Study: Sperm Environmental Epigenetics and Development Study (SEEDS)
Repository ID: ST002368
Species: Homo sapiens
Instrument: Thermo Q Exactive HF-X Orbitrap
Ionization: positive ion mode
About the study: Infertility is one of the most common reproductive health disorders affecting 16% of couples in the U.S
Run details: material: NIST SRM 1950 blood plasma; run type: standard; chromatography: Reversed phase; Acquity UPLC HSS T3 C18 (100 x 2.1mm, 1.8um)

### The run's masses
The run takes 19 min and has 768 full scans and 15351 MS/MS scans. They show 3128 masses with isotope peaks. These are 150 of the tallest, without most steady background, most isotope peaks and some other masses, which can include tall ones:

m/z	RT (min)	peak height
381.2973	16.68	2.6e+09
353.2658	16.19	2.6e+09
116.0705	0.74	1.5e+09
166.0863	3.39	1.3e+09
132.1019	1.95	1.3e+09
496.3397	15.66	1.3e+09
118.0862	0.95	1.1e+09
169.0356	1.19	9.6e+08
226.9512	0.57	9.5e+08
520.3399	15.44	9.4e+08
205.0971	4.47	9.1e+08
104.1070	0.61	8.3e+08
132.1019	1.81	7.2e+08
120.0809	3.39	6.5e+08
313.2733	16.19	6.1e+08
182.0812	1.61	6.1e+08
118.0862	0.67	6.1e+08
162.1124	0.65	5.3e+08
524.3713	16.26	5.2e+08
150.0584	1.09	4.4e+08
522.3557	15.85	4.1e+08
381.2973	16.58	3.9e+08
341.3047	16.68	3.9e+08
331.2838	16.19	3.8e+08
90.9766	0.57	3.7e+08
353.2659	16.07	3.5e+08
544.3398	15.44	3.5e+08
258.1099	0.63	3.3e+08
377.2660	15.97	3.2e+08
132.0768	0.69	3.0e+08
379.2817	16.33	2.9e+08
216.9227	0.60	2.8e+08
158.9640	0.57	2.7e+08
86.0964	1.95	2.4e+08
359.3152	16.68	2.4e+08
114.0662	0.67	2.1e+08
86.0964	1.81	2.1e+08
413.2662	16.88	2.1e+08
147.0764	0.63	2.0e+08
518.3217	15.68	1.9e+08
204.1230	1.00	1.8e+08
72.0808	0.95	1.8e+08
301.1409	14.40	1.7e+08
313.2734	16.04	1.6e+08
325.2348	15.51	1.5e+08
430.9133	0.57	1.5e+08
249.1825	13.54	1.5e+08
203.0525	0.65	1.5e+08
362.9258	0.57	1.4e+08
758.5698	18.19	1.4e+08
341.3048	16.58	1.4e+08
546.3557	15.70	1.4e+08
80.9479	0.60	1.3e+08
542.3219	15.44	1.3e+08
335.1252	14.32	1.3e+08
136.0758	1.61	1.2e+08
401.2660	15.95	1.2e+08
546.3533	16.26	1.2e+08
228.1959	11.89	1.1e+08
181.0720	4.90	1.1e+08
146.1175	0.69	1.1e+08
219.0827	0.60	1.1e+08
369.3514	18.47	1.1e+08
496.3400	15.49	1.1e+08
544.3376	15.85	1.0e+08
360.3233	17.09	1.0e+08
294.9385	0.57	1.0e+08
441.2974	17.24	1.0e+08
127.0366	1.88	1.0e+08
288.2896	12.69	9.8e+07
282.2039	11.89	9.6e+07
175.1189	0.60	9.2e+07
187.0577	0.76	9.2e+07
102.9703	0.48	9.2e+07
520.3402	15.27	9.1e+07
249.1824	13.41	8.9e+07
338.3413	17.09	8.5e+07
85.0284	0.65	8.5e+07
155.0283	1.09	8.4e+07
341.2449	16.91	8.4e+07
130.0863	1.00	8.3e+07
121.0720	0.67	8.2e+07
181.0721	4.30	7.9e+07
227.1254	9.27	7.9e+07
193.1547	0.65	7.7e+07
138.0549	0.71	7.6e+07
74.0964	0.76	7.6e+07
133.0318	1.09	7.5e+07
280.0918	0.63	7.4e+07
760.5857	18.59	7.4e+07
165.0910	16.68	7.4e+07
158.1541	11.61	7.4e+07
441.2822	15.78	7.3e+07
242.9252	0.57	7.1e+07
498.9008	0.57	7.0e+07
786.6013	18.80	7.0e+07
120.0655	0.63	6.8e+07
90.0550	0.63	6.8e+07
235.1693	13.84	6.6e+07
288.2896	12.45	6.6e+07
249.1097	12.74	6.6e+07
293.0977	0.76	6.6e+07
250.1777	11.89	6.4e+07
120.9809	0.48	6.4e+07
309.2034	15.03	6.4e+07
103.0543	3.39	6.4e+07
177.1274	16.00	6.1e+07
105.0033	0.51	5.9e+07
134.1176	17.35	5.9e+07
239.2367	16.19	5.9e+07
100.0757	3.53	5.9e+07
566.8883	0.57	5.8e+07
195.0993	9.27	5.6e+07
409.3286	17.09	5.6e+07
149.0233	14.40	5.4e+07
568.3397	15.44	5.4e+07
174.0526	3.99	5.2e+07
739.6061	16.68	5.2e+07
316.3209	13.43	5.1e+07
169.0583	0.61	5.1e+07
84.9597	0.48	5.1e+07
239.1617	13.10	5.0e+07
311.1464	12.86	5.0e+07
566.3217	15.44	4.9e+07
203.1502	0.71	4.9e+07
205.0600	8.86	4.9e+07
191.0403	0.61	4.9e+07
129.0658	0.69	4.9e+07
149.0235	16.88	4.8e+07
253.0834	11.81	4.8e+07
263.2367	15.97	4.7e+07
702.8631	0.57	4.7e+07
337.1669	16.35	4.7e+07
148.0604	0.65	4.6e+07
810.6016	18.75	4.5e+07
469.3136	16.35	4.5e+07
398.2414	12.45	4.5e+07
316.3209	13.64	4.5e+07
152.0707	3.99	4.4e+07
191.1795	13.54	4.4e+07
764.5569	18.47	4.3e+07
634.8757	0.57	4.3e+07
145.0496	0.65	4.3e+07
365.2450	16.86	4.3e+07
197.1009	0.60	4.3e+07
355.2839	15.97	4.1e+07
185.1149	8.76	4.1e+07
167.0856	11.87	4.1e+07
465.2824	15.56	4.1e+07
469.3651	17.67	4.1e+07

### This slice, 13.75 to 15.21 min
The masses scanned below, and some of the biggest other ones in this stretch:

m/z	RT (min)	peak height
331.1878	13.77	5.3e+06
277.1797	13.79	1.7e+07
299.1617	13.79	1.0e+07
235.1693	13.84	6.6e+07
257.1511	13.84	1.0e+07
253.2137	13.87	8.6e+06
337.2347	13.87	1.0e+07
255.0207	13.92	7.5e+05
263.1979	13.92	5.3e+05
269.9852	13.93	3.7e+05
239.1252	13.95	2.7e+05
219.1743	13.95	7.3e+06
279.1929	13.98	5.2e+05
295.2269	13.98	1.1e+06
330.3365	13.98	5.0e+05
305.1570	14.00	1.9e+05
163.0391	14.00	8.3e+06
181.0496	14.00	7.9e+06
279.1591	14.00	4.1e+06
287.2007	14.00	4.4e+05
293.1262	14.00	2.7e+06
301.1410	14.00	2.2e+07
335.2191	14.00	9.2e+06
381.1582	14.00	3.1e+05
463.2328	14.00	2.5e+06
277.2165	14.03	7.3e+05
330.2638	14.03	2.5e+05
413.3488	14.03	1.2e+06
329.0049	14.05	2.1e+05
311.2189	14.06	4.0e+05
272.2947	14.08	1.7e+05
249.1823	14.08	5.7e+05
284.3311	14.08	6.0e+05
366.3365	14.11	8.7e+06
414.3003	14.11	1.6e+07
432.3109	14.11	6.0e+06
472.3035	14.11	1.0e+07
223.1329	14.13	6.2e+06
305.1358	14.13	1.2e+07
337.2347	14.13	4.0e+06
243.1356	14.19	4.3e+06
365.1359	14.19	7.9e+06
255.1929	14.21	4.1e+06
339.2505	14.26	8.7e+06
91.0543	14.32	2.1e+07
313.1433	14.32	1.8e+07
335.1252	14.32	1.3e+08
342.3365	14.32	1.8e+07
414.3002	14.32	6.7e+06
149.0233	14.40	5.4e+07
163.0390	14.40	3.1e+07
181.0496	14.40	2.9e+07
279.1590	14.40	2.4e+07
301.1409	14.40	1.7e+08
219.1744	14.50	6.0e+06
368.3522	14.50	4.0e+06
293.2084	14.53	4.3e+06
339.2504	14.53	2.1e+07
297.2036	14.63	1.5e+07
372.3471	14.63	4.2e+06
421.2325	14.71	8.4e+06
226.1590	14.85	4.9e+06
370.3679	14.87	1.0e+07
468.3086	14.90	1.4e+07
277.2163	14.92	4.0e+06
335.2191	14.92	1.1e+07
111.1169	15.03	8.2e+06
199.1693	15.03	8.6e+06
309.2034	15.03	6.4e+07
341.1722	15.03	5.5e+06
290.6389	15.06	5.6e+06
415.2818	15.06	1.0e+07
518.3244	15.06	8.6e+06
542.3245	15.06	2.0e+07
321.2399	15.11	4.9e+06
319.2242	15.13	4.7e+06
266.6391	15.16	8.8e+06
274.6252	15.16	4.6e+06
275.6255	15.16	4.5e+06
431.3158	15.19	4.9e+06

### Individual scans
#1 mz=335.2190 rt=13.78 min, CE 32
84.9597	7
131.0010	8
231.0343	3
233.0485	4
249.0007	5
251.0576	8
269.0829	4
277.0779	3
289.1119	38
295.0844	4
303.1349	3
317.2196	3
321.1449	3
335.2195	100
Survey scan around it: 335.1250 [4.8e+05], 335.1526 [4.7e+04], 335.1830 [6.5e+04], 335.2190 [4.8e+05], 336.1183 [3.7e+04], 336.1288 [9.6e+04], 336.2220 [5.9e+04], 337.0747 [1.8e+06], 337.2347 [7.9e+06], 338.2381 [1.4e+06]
Ion formula probably C18H32NaO4+. A better scan would help confirm this. The spectrum may be mixed.

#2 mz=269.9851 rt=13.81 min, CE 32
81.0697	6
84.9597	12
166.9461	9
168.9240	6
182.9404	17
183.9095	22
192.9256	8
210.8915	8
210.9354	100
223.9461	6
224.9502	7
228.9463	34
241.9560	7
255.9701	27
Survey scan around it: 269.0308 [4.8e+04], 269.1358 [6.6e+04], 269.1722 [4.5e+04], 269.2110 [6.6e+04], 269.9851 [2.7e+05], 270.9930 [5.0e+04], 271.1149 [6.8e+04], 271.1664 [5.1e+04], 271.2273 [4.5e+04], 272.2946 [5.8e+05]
Reads as inorganic or metal-containing ion. (p = 0.80)

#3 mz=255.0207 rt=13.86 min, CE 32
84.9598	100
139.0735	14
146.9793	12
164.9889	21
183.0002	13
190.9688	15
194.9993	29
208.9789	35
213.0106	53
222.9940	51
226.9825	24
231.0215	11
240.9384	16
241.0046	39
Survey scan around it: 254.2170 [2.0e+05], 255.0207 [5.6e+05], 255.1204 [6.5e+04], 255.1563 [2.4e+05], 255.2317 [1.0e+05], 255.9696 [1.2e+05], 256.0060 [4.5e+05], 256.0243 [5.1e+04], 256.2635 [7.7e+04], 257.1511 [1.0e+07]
Likely calcium adduct ion: CaC6H15O6S+. (p = 0.57)

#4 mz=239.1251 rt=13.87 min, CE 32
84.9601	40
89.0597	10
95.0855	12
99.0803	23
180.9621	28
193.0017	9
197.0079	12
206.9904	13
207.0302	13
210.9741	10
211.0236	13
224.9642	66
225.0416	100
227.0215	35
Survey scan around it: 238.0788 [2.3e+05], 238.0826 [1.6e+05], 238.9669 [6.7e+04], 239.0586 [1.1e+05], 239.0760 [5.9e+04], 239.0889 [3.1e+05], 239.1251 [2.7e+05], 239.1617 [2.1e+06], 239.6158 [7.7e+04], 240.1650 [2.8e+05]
Reads as metal adduct ion. (p = 0.93) The spectrum may be mixed.

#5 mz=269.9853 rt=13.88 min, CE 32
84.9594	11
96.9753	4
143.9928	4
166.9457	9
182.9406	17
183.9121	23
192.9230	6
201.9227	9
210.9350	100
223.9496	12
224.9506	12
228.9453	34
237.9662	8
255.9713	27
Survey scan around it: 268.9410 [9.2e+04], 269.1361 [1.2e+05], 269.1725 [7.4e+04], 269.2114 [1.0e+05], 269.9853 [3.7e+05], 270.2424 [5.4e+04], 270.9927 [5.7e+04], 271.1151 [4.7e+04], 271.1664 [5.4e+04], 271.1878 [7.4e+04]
Reads as inorganic or metal-containing ion. (p = 0.80)

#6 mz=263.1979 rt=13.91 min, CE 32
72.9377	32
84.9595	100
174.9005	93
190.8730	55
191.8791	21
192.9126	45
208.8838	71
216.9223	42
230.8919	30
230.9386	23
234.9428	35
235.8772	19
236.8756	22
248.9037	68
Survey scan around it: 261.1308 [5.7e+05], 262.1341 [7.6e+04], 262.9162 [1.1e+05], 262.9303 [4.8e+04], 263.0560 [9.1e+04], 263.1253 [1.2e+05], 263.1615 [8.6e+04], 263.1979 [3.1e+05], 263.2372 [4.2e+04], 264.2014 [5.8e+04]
Reads as inorganic or metal-containing ion. (p = 0.80) The spectrum may be mixed.

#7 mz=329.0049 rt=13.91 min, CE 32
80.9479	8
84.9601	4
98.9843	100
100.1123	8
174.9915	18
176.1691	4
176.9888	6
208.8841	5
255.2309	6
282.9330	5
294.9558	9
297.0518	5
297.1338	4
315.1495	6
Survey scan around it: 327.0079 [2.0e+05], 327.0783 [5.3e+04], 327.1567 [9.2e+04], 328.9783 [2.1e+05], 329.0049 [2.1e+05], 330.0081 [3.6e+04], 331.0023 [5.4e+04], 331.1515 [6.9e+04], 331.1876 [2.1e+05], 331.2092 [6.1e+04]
Reads as inorganic or metal-containing ion. (p = 0.80)

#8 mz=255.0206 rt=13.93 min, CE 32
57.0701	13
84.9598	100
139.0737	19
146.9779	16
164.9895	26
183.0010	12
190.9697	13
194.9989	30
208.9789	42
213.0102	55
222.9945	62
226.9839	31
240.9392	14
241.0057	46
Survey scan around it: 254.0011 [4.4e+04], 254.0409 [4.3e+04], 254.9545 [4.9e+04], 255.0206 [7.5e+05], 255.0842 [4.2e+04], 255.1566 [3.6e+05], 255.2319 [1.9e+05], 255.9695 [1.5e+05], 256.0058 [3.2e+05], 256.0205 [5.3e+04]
Likely calcium adduct ion: CaC6H15O6S+. (p = 0.57)

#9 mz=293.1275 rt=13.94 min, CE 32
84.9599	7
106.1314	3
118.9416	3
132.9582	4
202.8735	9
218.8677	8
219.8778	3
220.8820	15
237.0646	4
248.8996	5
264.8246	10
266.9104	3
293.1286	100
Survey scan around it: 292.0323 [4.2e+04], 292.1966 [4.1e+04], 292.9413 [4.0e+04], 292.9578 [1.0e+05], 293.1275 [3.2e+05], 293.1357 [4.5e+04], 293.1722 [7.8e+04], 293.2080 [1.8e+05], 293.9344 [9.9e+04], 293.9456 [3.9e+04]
Ion formula probably C14H23NaO3P+. This ion alone may not settle the call. The spectrum may be mixed.

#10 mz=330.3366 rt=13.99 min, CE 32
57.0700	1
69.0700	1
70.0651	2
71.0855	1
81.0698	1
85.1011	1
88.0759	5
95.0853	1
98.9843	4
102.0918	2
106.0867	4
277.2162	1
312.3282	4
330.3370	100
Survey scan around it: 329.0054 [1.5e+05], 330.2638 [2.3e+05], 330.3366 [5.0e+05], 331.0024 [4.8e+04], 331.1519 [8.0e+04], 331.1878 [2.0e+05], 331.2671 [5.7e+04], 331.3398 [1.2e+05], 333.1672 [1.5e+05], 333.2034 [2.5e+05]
Ion formula C20H44NO2+; adduct and structure open. (p = 0.97)

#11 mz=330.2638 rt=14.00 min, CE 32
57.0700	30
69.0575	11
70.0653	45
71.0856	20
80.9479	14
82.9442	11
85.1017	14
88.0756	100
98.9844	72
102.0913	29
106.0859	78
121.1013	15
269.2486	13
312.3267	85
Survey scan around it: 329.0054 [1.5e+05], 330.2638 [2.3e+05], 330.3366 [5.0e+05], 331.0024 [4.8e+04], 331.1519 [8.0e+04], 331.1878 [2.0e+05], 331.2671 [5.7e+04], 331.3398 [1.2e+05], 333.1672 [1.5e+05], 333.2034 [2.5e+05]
Ion formula C18H36NO4+; adduct and structure open. This ion alone may not settle the call. (p = 0.98)

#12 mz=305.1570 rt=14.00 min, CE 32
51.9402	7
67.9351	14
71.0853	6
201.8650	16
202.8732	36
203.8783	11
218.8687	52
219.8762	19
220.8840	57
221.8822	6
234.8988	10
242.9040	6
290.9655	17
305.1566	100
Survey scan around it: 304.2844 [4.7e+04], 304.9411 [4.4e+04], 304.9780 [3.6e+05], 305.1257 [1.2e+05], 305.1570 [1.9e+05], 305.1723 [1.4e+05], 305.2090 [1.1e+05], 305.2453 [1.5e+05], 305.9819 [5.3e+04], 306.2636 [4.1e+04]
Low-mass fragments fit 71.0853 C5H11+. The spectrum may be mixed.

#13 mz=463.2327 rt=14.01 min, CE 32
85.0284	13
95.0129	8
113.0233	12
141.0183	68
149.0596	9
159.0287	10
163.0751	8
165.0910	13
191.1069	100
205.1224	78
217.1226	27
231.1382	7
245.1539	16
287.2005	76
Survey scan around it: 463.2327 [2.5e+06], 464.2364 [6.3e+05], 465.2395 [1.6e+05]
Ion formula C25H35O8+; adduct and structure open. (p = 0.98)

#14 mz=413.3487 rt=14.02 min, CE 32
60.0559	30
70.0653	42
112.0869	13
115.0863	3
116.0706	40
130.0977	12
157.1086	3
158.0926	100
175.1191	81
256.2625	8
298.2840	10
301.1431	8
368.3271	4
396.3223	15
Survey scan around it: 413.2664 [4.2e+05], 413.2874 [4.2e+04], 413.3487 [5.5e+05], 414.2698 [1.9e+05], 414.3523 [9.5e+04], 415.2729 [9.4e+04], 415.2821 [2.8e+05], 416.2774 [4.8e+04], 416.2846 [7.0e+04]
Formula C22H44N4O3, ion [M+H]+. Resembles C16:0 N-Acyl Arginine (CCCCCCCCCCCCCCCC(=O)NC(CCCN=C(N)N)C(=O)O) but not peak for peak; possibly an isomer. Branching and double-bond position are not determined by this spectrum.

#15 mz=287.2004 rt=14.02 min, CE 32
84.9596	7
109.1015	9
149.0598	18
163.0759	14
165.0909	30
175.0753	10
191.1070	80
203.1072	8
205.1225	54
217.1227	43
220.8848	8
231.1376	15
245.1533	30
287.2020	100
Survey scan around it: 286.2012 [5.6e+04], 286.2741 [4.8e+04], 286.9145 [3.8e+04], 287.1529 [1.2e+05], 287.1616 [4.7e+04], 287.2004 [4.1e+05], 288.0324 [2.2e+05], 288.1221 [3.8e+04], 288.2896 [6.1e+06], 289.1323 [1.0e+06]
Appears at about the same time as scan 13, which has this ion among its fragments, so it may be a piece broken off in the ion source. Going by this scan only: Ion formula C19H27O2+; adduct and structure open. (p = 0.99)

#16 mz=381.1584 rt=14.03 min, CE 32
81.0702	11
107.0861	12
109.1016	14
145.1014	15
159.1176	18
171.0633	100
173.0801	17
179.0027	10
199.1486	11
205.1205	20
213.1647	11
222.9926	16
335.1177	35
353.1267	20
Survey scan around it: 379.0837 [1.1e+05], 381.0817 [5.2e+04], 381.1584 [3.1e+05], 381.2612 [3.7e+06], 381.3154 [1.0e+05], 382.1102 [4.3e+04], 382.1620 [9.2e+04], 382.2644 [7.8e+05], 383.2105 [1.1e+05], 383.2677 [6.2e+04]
Losses from the precursor: C2H6O to 335.1177. Low-mass fragments fit 145.1014 C11H13+, 109.1016 C8H13+, 107.0861 C8H11+, 81.0702 C6H9+. The spectrum may be mixed.

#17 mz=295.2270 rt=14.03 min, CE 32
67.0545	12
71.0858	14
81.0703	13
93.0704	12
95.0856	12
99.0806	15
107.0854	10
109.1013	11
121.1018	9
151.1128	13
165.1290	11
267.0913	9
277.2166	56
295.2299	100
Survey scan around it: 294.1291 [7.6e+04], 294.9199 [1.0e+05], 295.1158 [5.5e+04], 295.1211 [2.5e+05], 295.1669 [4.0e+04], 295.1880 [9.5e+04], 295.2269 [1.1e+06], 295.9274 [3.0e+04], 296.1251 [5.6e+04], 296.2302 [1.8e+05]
Tentative: FA 18:3;O (C18H30O3, [M+H]+).

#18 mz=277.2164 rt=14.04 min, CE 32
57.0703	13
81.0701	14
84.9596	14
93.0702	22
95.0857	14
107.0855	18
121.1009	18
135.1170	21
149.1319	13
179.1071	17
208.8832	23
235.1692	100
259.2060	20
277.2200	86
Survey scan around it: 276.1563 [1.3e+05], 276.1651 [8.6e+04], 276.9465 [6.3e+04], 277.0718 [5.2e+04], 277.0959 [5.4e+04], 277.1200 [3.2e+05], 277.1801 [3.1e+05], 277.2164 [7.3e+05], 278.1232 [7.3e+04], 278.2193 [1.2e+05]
Losses from the precursor: C3H6 to 235.1692. Low-mass fragments fit 135.1170 C10H15+, 121.1009 C9H13+, 107.0855 C8H11+, 93.0702 C7H9+, 81.0701 C6H9+. Ranked ion formulas (unconfirmed): C18H29O2+ 0.91. The spectrum may be mixed.

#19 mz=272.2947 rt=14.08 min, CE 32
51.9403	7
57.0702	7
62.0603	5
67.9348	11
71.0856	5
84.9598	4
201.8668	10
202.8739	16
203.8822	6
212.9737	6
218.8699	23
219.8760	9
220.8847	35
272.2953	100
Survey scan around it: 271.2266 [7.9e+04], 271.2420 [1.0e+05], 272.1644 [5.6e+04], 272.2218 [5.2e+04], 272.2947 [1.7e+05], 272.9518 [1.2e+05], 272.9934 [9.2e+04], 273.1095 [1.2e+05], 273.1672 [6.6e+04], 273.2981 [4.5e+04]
Ion formula probably C17H38NO+. This spectrum alone may not be enough to confirm it. The spectrum may be mixed.

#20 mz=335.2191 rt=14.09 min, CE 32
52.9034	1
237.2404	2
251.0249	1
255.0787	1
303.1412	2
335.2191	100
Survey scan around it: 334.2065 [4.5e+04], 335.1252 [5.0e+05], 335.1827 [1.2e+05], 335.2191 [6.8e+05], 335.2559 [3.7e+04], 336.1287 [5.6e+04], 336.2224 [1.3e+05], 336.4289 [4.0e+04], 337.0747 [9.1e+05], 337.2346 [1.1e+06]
Ion formula probably C18H32NaO4+. A better scan would help confirm this.

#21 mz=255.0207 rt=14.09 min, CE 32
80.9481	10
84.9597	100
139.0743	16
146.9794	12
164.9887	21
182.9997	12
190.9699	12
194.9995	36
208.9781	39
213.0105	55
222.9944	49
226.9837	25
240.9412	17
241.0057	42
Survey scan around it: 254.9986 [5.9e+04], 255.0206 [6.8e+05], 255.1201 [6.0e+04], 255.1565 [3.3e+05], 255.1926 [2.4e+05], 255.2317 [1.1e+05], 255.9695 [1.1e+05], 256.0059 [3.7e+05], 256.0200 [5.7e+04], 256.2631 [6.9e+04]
Likely calcium adduct ion: CaC6H15O6S+. (p = 0.57) The spectrum may be mixed.

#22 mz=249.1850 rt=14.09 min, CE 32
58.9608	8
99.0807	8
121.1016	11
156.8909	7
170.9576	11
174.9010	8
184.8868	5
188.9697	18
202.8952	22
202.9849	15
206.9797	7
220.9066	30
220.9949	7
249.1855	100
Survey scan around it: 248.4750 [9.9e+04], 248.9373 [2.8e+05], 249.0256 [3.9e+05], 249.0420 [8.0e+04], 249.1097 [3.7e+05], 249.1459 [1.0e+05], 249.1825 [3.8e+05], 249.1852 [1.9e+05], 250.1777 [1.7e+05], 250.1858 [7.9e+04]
Ion formula probably C16H25O2+. A better scan would help confirm this. The spectrum may be mixed.

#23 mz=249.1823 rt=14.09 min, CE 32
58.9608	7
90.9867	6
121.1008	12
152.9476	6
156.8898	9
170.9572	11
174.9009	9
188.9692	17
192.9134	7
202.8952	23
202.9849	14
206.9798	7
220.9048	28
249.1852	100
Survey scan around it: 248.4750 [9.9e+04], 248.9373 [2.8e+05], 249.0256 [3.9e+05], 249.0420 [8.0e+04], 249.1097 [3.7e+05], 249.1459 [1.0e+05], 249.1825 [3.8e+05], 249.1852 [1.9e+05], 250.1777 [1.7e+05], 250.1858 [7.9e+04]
Reads as inorganic or metal-containing ion. (p = 0.80) The spectrum may be mixed.

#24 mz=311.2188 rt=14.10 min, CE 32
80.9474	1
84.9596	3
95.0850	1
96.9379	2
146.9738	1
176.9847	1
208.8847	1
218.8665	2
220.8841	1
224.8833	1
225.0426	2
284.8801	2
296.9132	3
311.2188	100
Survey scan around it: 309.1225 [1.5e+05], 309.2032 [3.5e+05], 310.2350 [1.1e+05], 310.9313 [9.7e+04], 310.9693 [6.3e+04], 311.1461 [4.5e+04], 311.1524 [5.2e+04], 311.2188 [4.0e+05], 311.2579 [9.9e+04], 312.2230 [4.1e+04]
Ion formula probably C16H32NaO4+. A better scan would help confirm this.

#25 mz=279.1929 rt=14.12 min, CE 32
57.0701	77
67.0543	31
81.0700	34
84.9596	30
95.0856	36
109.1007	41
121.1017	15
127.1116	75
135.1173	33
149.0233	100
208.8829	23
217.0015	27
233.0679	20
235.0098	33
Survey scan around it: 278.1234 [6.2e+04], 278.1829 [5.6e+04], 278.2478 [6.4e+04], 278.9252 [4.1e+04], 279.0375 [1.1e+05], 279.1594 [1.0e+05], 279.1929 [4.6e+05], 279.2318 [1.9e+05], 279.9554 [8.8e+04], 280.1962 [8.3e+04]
Low-mass fragments fit 127.1116 C8H15O+, 109.1007 C8H13+, 95.0856 C7H11+, 81.0700 C6H9+, 57.0701 C4H9+. The spectrum may be mixed.

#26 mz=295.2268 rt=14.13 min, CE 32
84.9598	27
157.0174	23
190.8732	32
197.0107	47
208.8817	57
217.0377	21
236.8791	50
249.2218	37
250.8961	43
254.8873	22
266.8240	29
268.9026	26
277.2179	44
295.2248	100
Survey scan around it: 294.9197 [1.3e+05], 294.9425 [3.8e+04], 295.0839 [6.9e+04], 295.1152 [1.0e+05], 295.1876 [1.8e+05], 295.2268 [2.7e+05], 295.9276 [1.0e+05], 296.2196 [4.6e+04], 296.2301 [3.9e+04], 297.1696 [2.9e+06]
Losses from the precursor: CH2O2 to 249.2218. The spectrum may be mixed.

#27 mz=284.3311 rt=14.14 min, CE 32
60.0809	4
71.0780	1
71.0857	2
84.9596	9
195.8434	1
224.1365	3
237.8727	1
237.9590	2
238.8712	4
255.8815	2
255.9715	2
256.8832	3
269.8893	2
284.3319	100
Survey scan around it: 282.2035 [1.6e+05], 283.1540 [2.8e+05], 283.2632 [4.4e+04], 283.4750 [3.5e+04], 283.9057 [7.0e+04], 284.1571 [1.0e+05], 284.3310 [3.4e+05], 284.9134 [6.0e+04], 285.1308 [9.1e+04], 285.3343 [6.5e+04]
Low-mass fragments fit 71.0857 C5H11+, 60.0809 C3H10N+.

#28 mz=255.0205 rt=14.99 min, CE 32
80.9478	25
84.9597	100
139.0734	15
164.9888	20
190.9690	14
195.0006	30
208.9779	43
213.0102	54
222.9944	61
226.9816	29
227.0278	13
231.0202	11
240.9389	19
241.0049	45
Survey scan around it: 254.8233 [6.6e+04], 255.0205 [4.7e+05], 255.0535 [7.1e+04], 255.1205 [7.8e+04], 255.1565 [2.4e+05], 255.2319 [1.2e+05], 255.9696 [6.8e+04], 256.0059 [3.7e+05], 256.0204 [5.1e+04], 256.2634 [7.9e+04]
Likely calcium adduct ion: CaC6H15O6S+. (p = 0.57) The spectrum may be mixed.

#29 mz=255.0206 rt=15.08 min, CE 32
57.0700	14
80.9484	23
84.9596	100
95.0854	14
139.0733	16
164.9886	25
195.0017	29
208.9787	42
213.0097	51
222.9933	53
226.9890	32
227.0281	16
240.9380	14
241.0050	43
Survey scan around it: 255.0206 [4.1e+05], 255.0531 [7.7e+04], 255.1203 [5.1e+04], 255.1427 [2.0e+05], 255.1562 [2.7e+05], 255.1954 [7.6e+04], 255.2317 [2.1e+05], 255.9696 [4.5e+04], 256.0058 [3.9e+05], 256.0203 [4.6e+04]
Likely calcium adduct ion: CaC6H15O6S+. (p = 0.57) The spectrum may be mixed.

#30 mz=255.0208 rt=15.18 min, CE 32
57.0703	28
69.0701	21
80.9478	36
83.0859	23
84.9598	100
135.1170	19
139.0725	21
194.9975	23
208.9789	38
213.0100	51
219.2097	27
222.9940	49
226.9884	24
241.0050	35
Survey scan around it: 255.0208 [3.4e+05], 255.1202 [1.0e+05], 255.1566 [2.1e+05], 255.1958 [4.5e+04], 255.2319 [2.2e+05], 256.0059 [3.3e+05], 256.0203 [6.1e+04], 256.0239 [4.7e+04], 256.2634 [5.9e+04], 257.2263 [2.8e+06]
Losses from the precursor: CH4O to 222.9940, C2H2O to 213.0100, C2H6O to 208.9789. The spectrum may be mixed.

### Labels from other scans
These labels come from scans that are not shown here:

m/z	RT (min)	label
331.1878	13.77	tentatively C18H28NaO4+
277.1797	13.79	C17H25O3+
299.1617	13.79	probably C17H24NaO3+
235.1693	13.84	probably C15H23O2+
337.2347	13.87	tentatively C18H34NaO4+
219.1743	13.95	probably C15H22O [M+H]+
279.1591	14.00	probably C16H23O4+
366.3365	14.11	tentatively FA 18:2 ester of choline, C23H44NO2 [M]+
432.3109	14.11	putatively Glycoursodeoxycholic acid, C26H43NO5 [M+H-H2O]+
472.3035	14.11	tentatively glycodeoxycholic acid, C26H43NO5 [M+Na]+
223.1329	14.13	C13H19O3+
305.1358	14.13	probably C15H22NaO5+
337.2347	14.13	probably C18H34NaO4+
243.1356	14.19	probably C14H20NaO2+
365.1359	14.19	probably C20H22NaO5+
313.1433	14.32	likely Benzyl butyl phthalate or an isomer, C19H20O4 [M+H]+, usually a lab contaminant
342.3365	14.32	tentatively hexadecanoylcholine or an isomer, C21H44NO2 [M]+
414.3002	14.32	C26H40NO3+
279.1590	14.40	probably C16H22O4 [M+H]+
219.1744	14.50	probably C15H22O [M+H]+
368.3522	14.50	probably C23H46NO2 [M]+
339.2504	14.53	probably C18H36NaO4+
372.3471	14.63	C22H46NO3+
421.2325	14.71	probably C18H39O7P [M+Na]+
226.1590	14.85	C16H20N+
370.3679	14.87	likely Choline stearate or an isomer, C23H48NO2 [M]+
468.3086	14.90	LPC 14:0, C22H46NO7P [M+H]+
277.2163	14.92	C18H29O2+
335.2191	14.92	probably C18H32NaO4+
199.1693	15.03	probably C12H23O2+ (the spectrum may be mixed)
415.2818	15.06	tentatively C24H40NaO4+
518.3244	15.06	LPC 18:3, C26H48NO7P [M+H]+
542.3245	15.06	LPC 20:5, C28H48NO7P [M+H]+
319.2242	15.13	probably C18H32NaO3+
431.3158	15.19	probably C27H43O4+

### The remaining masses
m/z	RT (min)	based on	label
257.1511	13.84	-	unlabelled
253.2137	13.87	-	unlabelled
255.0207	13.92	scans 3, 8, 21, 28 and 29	probably a calcium adduct ion
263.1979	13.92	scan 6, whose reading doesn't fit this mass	unlabelled
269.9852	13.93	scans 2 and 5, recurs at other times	probably an inorganic or metal-containing ion (perhaps background, or a peak's tail)
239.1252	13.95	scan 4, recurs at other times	probably a metal adduct ion (perhaps background, or a peak's tail)
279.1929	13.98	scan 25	unlabelled
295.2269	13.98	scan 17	tentatively FA 18:3;O or an isomer, C18H30O3 [M+H]+
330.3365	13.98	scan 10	C20H44NO2+
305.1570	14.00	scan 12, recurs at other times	unlabelled (perhaps background, or a peak's tail)
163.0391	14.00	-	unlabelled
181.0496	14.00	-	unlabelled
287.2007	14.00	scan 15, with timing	C19H27O2+, probably an in-source fragment of the molecule that gives 463.2328 (C25H35O8+)
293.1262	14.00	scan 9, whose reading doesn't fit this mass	unlabelled
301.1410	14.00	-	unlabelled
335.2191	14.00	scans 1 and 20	tentatively C18H32NaO4+ (the spectrum may be mixed)
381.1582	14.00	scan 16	unlabelled
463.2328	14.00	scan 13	C25H35O8+
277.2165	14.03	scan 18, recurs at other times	unlabelled (perhaps background, or a peak's tail)
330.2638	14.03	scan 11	probably C18H36NO4+
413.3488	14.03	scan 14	tentatively C16:0 N-Acyl Arginine or an isomer, C22H44N4O3 [M+H]+
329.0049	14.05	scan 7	probably an inorganic or metal-containing ion
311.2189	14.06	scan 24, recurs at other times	tentatively C16H32NaO4+ (perhaps background, or a peak's tail)
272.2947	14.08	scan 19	tentatively C17H38NO+ (the spectrum may be mixed)
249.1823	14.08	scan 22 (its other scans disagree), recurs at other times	tentatively C16H25O2+ (the spectrum may be mixed) (perhaps background, or a peak's tail)
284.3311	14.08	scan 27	unlabelled
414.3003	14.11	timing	probably [M+H-2H2O]+ of the molecule that gives 432.3109 (putatively Glycoursodeoxycholic acid)
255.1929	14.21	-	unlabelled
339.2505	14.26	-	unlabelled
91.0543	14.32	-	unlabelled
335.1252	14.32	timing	probably [M+Na]+ of the molecule that gives 313.1433 (likely Benzyl butyl phthalate or an isomer), usually a lab contaminant
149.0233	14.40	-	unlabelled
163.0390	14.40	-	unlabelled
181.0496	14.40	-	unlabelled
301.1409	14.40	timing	probably [M+Na]+ of the molecule that gives 279.1590 (C16H22O4)
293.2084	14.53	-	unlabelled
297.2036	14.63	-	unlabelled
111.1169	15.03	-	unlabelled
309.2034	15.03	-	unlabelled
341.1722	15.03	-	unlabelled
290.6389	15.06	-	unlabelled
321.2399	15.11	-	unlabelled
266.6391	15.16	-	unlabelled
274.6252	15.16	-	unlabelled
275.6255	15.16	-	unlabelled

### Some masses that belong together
- At 14.11 min, 2 masses probably come from one molecule, putatively Glycoursodeoxycholic acid (C26H43NO5): 432.3109 [M+H-H2O]+ and 414.3003 [M+H-2H2O]+.
- At 14.32 min, 2 masses probably come from one molecule, likely Benzyl butyl phthalate or an isomer (C19H20O4), usually a lab contaminant: 313.1433 [M+H]+ and 335.1252 [M+Na]+.
- At 14.40 min, 2 masses probably come from one molecule, C16H22O4: 279.1590 [M+H]+ and 301.1409 [M+Na]+.